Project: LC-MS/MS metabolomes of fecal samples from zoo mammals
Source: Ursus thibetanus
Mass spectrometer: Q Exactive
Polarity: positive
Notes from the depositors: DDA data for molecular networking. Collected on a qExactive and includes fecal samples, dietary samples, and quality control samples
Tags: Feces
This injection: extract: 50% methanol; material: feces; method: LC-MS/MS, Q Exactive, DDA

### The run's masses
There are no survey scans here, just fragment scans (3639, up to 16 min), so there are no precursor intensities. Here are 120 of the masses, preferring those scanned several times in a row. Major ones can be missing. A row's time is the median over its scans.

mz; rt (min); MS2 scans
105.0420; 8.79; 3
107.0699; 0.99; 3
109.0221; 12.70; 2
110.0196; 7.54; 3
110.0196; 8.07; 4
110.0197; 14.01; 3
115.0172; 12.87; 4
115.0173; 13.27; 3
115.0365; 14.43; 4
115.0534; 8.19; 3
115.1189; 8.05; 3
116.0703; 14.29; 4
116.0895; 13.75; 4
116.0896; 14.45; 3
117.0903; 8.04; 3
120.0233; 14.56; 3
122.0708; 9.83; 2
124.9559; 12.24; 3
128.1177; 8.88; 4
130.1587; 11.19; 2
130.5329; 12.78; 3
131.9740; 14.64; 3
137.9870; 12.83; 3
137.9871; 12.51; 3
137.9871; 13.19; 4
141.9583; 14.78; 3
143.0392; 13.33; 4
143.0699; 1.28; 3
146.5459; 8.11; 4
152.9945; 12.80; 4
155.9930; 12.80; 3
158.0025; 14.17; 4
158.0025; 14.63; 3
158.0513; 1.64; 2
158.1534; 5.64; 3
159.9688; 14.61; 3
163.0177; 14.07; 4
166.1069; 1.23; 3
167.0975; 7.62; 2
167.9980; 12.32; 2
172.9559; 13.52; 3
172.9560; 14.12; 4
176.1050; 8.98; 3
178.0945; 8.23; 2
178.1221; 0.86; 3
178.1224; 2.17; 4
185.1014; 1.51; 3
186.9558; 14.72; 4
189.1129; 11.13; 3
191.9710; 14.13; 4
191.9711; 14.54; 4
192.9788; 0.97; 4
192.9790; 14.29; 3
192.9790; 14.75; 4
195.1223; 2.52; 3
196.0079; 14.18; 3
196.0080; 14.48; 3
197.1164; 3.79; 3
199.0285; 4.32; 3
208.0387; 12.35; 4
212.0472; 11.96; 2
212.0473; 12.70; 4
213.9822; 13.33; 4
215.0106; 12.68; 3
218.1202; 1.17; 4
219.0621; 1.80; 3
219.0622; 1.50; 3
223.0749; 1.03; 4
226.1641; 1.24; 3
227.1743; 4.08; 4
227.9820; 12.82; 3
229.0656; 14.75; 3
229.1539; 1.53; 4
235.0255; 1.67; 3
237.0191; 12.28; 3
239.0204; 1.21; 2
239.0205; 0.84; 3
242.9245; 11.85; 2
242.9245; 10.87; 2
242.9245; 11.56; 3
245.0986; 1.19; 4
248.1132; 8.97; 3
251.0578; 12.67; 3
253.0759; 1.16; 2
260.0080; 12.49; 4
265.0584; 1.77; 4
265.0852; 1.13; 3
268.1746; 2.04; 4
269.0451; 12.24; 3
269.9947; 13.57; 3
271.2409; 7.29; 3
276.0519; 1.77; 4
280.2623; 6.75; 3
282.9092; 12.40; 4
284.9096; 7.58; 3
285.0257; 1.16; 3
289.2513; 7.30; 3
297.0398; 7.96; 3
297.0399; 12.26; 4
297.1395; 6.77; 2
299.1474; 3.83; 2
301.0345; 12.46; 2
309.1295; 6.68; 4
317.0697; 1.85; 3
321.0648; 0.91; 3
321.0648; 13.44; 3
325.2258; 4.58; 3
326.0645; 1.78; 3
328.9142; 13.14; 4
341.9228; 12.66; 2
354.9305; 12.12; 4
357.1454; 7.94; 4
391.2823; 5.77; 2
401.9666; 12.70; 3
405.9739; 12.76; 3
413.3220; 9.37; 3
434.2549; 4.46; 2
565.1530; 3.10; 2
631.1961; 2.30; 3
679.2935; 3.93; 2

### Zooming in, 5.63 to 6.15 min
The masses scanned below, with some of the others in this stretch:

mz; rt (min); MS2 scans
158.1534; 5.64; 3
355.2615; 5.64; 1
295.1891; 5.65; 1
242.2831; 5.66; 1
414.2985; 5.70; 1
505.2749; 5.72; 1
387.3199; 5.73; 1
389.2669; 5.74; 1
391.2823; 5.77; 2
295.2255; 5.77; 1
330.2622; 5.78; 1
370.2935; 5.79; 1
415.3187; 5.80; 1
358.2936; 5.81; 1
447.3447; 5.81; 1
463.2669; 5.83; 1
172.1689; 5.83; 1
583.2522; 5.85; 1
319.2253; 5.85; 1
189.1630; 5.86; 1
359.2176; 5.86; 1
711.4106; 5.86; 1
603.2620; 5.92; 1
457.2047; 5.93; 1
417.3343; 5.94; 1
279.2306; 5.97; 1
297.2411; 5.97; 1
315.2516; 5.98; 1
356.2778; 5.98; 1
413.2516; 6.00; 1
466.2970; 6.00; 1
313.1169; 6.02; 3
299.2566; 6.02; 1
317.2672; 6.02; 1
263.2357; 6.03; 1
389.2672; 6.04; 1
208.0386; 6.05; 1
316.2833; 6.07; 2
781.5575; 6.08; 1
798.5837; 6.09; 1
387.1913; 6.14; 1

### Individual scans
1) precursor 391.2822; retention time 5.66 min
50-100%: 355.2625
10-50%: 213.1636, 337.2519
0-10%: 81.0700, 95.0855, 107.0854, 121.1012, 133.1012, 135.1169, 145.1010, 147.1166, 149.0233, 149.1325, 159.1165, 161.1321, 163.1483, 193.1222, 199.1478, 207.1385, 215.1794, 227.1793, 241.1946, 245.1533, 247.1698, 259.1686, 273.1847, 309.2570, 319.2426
[M+H-H2O]+, C24H40O5, CC(CCC(=O)O)C1CCC2C3C(O)CC4CC(O)CCC4(C)C3CC(O)C12C, cholic acid [level 2].
Annotated peaks:
81.0700: C6H9+
95.0855: C7H11+
107.0854: C8H11+
121.1012: C9H13+
133.1012: C10H13+
135.1169: C10H15+
145.1010: C11H13+
147.1166: C11H15+
149.0233: C8H5O3+
149.1325: C11H17+
159.1165: C12H15+
161.1321: C12H17+
163.1483: C12H19+
193.1222: C12H17O2+
199.1478: C15H19+
207.1385: C13H19O2+
213.1636: C16H21+
215.1794: C16H23+
227.1793: C17H23+
241.1946: C18H25+
245.1533: C16H21O2+
247.1698: C16H23O2+
259.1686: C17H23O2+
309.2570: C23H33+
319.2426: C24H31+
337.2519: C24H33O+ (3 H2O lost)
355.2625: C24H35O2+ (2 H2O lost)

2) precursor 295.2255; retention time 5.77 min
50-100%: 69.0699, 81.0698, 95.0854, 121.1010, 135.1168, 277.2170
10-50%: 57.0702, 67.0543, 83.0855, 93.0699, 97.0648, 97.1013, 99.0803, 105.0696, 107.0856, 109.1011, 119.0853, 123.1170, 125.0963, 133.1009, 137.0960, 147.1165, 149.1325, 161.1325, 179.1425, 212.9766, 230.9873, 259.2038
Composition C18H31O3+; not identified further. Confidence 1.00.
Annotated peaks:
57.0702: C4H9+
67.0543: C5H7+
69.0699: C5H9+
81.0698: C6H9+
83.0855: C6H11+
93.0699: C7H9+
95.0854: C7H11+
97.0648: C6H9O+
97.1013: C7H13+
99.0803: C6H11O+
105.0696: C8H9+
107.0856: C8H11+
109.1011: C8H13+
119.0853: C9H11+
121.1010: C9H13+
123.1170: C9H15+
125.0963: C8H13O+
133.1009: C10H13+
135.1168: C10H15+
137.0960: C9H13O+
147.1165: C11H15+
149.1325: C11H17+
161.1325: C12H17+
179.1425: C12H19O+

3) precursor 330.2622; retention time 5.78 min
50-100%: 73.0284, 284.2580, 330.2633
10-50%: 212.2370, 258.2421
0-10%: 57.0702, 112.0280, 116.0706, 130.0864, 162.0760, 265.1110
Composition C18H36NO4+; not identified further. Confidence 0.96. Class: Carboxylic acids and derivatives.
Annotated peaks:
73.0284: C3H5O2+
116.0706: C5H10NO2+
212.2370: C14H30N+
258.2421: C15H32NO2+ (C3H4O2 lost)
284.2580: C17H34NO2+ (CH2O2 lost)
330.2633: precursor

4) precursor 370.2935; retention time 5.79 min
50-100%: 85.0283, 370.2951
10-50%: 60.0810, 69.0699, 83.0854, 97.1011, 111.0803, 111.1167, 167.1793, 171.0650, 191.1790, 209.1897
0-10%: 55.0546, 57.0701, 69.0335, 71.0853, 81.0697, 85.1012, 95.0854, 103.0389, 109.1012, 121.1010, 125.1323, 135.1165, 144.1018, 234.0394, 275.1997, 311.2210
acylcarnitine; CAR 14:1; C21H39NO4; [M+H]+. The chain is known only by its carbons and double bonds.
Annotated peaks:
57.0701: C4H9+
60.0810: C3H10N+
69.0335: C4H5O+
69.0699: C5H9+
71.0853: C5H11+
83.0854: C6H11+
85.0283: C4H5O2+
95.0854: C7H11+
97.1011: C7H13+
111.0803: C7H11O+
111.1167: C8H15+
125.1323: C9H17+
144.1018: C7H14NO2+
167.1793: C12H23+
171.0650: C8H11O4+
191.1790: C14H23+
209.1897: C14H25O+
311.2210: C18H31O4+ (C3H9N lost)
370.2951: precursor

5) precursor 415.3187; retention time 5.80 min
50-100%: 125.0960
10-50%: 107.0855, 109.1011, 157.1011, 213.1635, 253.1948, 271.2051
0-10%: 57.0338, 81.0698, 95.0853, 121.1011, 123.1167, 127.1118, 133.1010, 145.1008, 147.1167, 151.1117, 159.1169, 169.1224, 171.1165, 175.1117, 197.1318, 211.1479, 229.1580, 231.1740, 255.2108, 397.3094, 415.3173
Composition C27H43O3+; not identified further. Confidence 1.00.
Possible structures for C27H42O3 [M+H]+ (probability):
Pseudodiosgenin, CC1=C(CCC(C)CO)OC2CC3C4CC=C5CC(O)CCC5(C)C4CCC3(C)C12: 0.05
CC1CCC2(OC1)OC1CC3C4CC=C5CC(O)CCC5(C)C4CCC3C1(C)C2C: 0.05
none of these: 0.90
Annotated peaks:
57.0338: C3H5O+
81.0698: C6H9+
107.0855: C8H11+
109.1011: C8H13+
121.1011: C9H13+
123.1167: C9H15+
125.0960: C8H13O+
127.1118: C8H15O+
133.1010: C10H13+
147.1167: C11H15+
151.1117: C10H15O+
157.1011: C12H13+
159.1169: C12H15+
171.1165: C13H15+
175.1117: C12H15O+
211.1479: C16H19+
213.1635: C16H21+
229.1580: C16H21O+
231.1740: C16H23O+
253.1948: C19H25+
271.2051: C19H27O+
397.3094: C27H41O2+ (H2O lost)
415.3173: precursor

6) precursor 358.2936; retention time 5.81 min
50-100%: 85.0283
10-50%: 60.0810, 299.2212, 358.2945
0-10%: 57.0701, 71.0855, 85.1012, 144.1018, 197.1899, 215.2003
CAR 13:0, C20H39NO4, [M+H]+; acylcarnitine by its class-specific fragments.
Annotated peaks:
60.0810: C3H10N+
85.0283: C4H5O2+
197.1899: C13H25O+
299.2212: C17H31O4+ (C3H9N lost)
358.2945: precursor

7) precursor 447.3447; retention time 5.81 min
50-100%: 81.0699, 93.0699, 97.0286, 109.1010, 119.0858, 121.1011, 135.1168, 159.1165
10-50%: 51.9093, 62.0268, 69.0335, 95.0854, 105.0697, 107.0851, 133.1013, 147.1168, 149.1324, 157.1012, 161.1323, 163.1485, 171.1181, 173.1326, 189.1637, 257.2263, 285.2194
Ion C28H47O4+, likely [M+H]+ of C28H46O4; structure open. Confidence 0.75.
Possible structures for C28H46O4 [M+H]+ (probability):
CCCCCC=CCC=CCC=CCC=CCCCC(=O)OC(CCCCC)CC(=O)O: 0.07
CC(CCC(=O)OCC=CCO)C1CCC2C3CCC4CC(O)CCC4(C)C3CCC12C: 0.07
CC(CCC(=O)OCC=CCO)C1CCC2C3C(O)CC4CCCCC4(C)C3CCC12C: 0.07
7-octanoyloxyicosa-8,11,14,17-tetraenoic acid, CCC=CCC=CCC=CCC=CC(CCCCCC(=O)O)OC(=O)CCCCCCC: 0.06
none of these: 0.73
Annotated peaks:
69.0335: C4H5O+
81.0699: C6H9+
93.0699: C7H9+
95.0854: C7H11+
97.0286: C5H5O2+
105.0697: C8H9+
107.0851: C8H11+
109.1010: C8H13+
119.0858: C9H11+
121.1011: C9H13+
133.1013: C10H13+
135.1168: C10H15+
147.1168: C11H15+
149.1324: C11H17+
157.1012: C12H13+
159.1165: C12H15+
161.1323: C12H17+
163.1485: C12H19+
173.1326: C13H17+
189.1637: C14H21+
257.2263: C19H29+

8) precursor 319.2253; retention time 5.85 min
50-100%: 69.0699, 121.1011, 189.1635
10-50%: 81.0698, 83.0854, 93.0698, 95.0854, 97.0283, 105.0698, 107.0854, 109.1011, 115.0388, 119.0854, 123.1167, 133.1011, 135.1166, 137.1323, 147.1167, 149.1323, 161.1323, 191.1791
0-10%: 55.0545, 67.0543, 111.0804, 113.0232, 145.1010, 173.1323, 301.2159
Composition C20H31O3+; not identified further. Confidence 1.00.
Annotated peaks:
55.0545: C4H7+
67.0543: C5H7+
69.0699: C5H9+
81.0698: C6H9+
83.0854: C6H11+
93.0698: C7H9+
95.0854: C7H11+
97.0283: C5H5O2+
105.0698: C8H9+
107.0854: C8H11+
109.1011: C8H13+
111.0804: C7H11O+
113.0232: C5H5O3+
115.0388: C5H7O3+
119.0854: C9H11+
121.1011: C9H13+
123.1167: C9H15+
133.1011: C10H13+
135.1166: C10H15+
137.1323: C10H17+
145.1010: C11H13+
147.1167: C11H15+
149.1323: C11H17+
161.1323: C12H17+
173.1323: C13H17+
189.1635: C14H21+
191.1791: C14H23+
301.2159: C20H29O2+ (H2O lost)

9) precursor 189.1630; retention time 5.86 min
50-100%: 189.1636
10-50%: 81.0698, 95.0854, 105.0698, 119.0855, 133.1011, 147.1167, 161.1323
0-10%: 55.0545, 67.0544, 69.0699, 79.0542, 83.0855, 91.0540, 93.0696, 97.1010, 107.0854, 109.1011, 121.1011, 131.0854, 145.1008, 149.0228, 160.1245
Composition C14H21+; not identified further. Confidence 1.00.
Annotated peaks:
55.0545: C4H7+
69.0699: C5H9+
81.0698: C6H9+
83.0855: C6H11+
93.0696: C7H9+ (C7H12 lost)
95.0854: C7H11+ (C7H10 lost)
105.0698: C8H9+ (C6H12 lost)
107.0854: C8H11+ (C6H10 lost)
109.1011: C8H13+ (C6H8 lost)
119.0855: C9H11+ (C5H10 lost)
121.1011: C9H13+ (C5H8 lost)
133.1011: C10H13+ (C4H8 lost)
147.1167: C11H15+ (C3H6 lost)
161.1323: C12H17+ (C2H4 lost)
189.1636: precursor

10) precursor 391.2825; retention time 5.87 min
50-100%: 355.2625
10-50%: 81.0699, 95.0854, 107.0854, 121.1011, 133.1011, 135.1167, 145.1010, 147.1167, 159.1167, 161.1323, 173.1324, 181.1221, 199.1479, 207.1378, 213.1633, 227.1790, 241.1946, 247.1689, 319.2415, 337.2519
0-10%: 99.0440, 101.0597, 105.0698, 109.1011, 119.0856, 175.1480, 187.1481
Ion C24H39O4+, likely [M+H]+ of C24H38O4; structure open. Confidence 0.78. Class: Steroids and steroid derivatives.
Possible structures for C24H38O4 [M+H]+ (probability):
CC(CCC(=O)O)C1CCC2C3CC(=O)C4CC(O)CCC4(C)C3CCC12C: 0.09
3beta,7beta-Dihydroxychol-5-en-24-oic Acid, CC(CCC(=O)O)C1CCC2C3C(O)C=C4CC(O)CCC4(C)C3CCC12C: 0.05
none of these: 0.86
Annotated peaks:
81.0699: C6H9+
95.0854: C7H11+
99.0440: C5H7O2+
101.0597: C5H9O2+
105.0698: C8H9+
107.0854: C8H11+
109.1011: C8H13+
119.0856: C9H11+
121.1011: C9H13+
133.1011: C10H13+
135.1167: C10H15+
145.1010: C11H13+
147.1167: C11H15+
159.1167: C12H15+
161.1323: C12H17+
173.1324: C13H17+
175.1480: C13H19+
181.1221: C11H17O2+
187.1481: C14H19+
199.1479: C15H19+
207.1378: C13H19O2+
213.1633: C16H21+
227.1790: C17H23+
241.1946: C18H25+
247.1689: C16H23O2+
319.2415: C24H31+
337.2519: C24H33O+ (3 H2O lost)
355.2625: C24H35O2+ (2 H2O lost)

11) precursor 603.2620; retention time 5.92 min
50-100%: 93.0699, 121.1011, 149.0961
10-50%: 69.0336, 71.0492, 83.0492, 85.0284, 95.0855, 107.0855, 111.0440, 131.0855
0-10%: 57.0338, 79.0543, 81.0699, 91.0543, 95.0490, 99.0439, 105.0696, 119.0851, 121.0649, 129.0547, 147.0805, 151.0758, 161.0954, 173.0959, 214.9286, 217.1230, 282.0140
Composition C28H43O14+; not identified further. Confidence 0.95.
Annotated peaks:
69.0336: C4H5O+
71.0492: C4H7O+
79.0543: C6H7+
81.0699: C6H9+
83.0492: C5H7O+
85.0284: C4H5O2+
91.0543: C7H7+
93.0699: C7H9+
95.0855: C7H11+
99.0439: C5H7O2+
107.0855: C8H11+
111.0440: C6H7O2+
119.0851: C9H11+
121.0649: C8H9O+
121.1011: C9H13+
129.0547: C6H9O3+
131.0855: C10H11+
149.0961: C10H13O+

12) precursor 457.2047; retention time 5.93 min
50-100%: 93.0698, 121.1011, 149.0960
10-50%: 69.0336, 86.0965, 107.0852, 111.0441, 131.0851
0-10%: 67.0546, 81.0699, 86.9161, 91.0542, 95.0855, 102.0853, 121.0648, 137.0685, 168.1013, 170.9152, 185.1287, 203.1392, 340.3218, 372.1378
Low-mass fragments fit 149.0960 C10H13O+, 131.0851 C10H11+, 121.1011 C9H13+, 121.0648 C8H9O+, 111.0441 C6H7O2+, 107.0852 C8H11+, 95.0855 C7H11+, 93.0698 C7H9+, 91.0542 C7H7+, 86.0965 C5H12N+, 81.0699 C6H9+, 69.0336 C4H5O+.

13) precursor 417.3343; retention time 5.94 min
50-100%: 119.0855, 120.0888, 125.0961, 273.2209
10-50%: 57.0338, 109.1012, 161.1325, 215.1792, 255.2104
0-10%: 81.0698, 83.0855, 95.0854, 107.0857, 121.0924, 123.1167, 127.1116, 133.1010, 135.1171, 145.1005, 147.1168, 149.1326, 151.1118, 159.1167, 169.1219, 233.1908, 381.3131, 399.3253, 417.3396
Composition C27H45O3+; not identified further. Confidence 1.00.
Annotated peaks:
57.0338: C3H5O+
95.0854: C7H11+
107.0857: C8H11+
109.1012: C8H13+
119.0855: C9H11+
123.1167: C9H15+
125.0961: C8H13O+
127.1116: C8H15O+
147.1168: C11H15+
151.1118: C10H15O+
159.1167: C12H15+
161.1325: C12H17+
169.1219: C10H17O2+
215.1792: C16H23+
233.1908: C16H25O+
255.2104: C19H27+
273.2209: C19H29O+
399.3253: C27H43O2+ (H2O lost)
417.3396: precursor

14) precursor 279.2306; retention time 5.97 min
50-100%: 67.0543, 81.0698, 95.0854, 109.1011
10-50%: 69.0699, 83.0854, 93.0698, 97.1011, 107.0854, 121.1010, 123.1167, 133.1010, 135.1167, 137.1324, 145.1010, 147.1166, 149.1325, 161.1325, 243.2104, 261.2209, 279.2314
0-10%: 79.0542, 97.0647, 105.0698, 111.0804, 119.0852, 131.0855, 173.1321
Composition C18H31O2+; not identified further. Confidence 1.00. Class: Fatty Acyls.
Annotated peaks:
67.0543: C5H7+
69.0699: C5H9+
79.0542: C6H7+
81.0698: C6H9+
83.0854: C6H11+
93.0698: C7H9+
95.0854: C7H11+
97.0647: C6H9O+
97.1011: C7H13+
105.0698: C8H9+
107.0854: C8H11+
109.1011: C8H13+
111.0804: C7H11O+
119.0852: C9H11+
121.1010: C9H13+
123.1167: C9H15+
131.0855: C10H11+
133.1010: C10H13+
135.1167: C10H15+
137.1324: C10H17+
145.1010: C11H13+
147.1166: C11H15+
149.1325: C11H17+
161.1325: C12H17+
243.2104: C18H27+ (2 H2O lost)
261.2209: C18H29O+ (H2O lost)
279.2314: precursor

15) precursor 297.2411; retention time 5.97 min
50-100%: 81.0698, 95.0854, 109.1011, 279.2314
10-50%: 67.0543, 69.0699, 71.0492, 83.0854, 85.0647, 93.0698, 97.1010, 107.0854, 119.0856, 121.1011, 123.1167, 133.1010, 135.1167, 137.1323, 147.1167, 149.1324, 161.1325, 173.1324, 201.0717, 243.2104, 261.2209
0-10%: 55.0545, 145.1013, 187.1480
Composition C18H33O3+; not identified further. Confidence 1.00.
Annotated peaks:
55.0545: C4H7+
67.0543: C5H7+
69.0699: C5H9+
71.0492: C4H7O+
81.0698: C6H9+
83.0854: C6H11+
85.0647: C5H9O+
93.0698: C7H9+
95.0854: C7H11+
97.1010: C7H13+
107.0854: C8H11+
109.1011: C8H13+
119.0856: C9H11+
121.1011: C9H13+
123.1167: C9H15+
133.1010: C10H13+
135.1167: C10H15+
137.1323: C10H17+
145.1013: C11H13+
147.1167: C11H15+
149.1324: C11H17+
161.1325: C12H17+
243.2104: C18H27+ (3 H2O lost)
261.2209: C18H29O+ (2 H2O lost)
279.2314: C18H31O2+ (H2O lost)

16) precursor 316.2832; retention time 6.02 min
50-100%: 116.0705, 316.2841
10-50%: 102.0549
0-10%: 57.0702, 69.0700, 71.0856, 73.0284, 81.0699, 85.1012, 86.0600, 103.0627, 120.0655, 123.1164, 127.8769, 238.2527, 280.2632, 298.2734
Composition C18H38NO3+; not identified further. Confidence 1.00.
Annotated peaks:
102.0549: C4H8NO2+
116.0705: C5H10NO2+
298.2734: C18H36NO2+ (H2O lost)
316.2841: precursor

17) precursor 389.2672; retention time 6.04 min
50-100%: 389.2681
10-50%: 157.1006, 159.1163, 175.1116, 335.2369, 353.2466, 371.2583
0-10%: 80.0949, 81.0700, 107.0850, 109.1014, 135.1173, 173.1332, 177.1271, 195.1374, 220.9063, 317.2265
Composition C24H37O4+; not identified further. Confidence 1.00. Class: Steroids and steroid derivatives.
Annotated peaks:
81.0700: C6H9+
107.0850: C8H11+
109.1014: C8H13+
135.1173: C10H15+
157.1006: C12H13+
159.1163: C12H15+
173.1332: C13H17+
175.1116: C12H15O+
177.1271: C12H17O+
195.1374: C12H19O2+
317.2265: C24H29+
335.2369: C24H31O+ (3 H2O lost)
353.2466: C24H33O2+ (2 H2O lost)
371.2583: C24H35O3+ (H2O lost)
389.2681: precursor

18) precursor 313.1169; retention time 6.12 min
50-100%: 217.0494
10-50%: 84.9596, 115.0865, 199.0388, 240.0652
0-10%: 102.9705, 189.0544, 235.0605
Best formula C17H16N2O4 as [M+H]+; not identified further.
Annotated peaks:
115.0865: C5H11N2O+
199.0388: C12H7O3+
217.0494: C12H9O4+ (C5H8N2 lost)
240.0652: C14H10NO3+ (C3H7NO lost)

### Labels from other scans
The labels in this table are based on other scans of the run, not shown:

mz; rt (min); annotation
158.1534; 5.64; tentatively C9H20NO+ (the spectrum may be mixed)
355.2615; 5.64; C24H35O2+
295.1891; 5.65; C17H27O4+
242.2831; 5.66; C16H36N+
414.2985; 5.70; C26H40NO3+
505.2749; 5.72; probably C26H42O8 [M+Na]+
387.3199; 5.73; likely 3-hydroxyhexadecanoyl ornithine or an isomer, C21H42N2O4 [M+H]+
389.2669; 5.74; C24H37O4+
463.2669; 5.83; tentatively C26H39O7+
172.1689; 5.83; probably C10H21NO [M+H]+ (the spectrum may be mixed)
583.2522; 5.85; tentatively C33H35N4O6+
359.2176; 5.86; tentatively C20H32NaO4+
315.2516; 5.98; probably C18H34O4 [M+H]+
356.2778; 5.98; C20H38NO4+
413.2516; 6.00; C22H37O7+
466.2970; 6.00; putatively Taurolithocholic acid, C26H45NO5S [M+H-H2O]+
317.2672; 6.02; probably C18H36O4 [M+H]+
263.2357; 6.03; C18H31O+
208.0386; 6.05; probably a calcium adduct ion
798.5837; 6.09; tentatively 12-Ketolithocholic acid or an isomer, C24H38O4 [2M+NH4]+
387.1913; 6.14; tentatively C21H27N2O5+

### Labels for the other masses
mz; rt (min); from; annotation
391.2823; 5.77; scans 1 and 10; putatively cholic acid, C24H40O5 [M+H-H2O]+
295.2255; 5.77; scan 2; C18H31O3+
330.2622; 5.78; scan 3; C18H36NO4+
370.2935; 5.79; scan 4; CAR 14:1, C21H39NO4 [M+H]+
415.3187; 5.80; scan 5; C27H43O3+
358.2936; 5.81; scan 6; CAR 13:0, C20H39NO4 [M+H]+
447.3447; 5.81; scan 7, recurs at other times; probably C28H46O4 [M+H]+ (perhaps background, or a peak's tail)
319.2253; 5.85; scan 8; C20H31O3+
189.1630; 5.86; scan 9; C14H21+
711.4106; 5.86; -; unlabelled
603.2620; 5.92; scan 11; C28H43O14+
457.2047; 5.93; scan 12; unlabelled
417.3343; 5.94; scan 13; C27H45O3+
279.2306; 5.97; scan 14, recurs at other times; C18H31O2+ (perhaps background, or a peak's tail)
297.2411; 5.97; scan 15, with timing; probably [M+H-H2O]+ of the molecule that gives 315.2516 (C18H34O4)
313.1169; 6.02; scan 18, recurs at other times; probably C17H16N2O4 [M+H]+ (perhaps background, or a peak's tail)
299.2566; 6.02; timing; probably [M+H-H2O]+ of the molecule that gives 317.2672 (C18H36O4)
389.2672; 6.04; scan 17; C24H37O4+
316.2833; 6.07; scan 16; C18H38NO3+
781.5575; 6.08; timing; probably [2M+H]+ of the molecule that gives 798.5837 (tentatively 12-Ketolithocholic acid or an isomer)

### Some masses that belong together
- At 5.98 min, 2 masses probably come from one molecule, C18H34O4: 315.2516 [M+H]+ and 297.2411 [M+H-H2O]+.
- At 6.02 min, 2 masses probably come from one molecule, C18H36O4: 317.2672 [M+H]+ and 299.2566 [M+H-H2O]+.
- At 6.09 min, 2 masses probably come from one molecule, tentatively 12-Ketolithocholic acid or an isomer (C24H38O4): 798.5837 [2M+NH4]+ and 781.5575 [2M+H]+.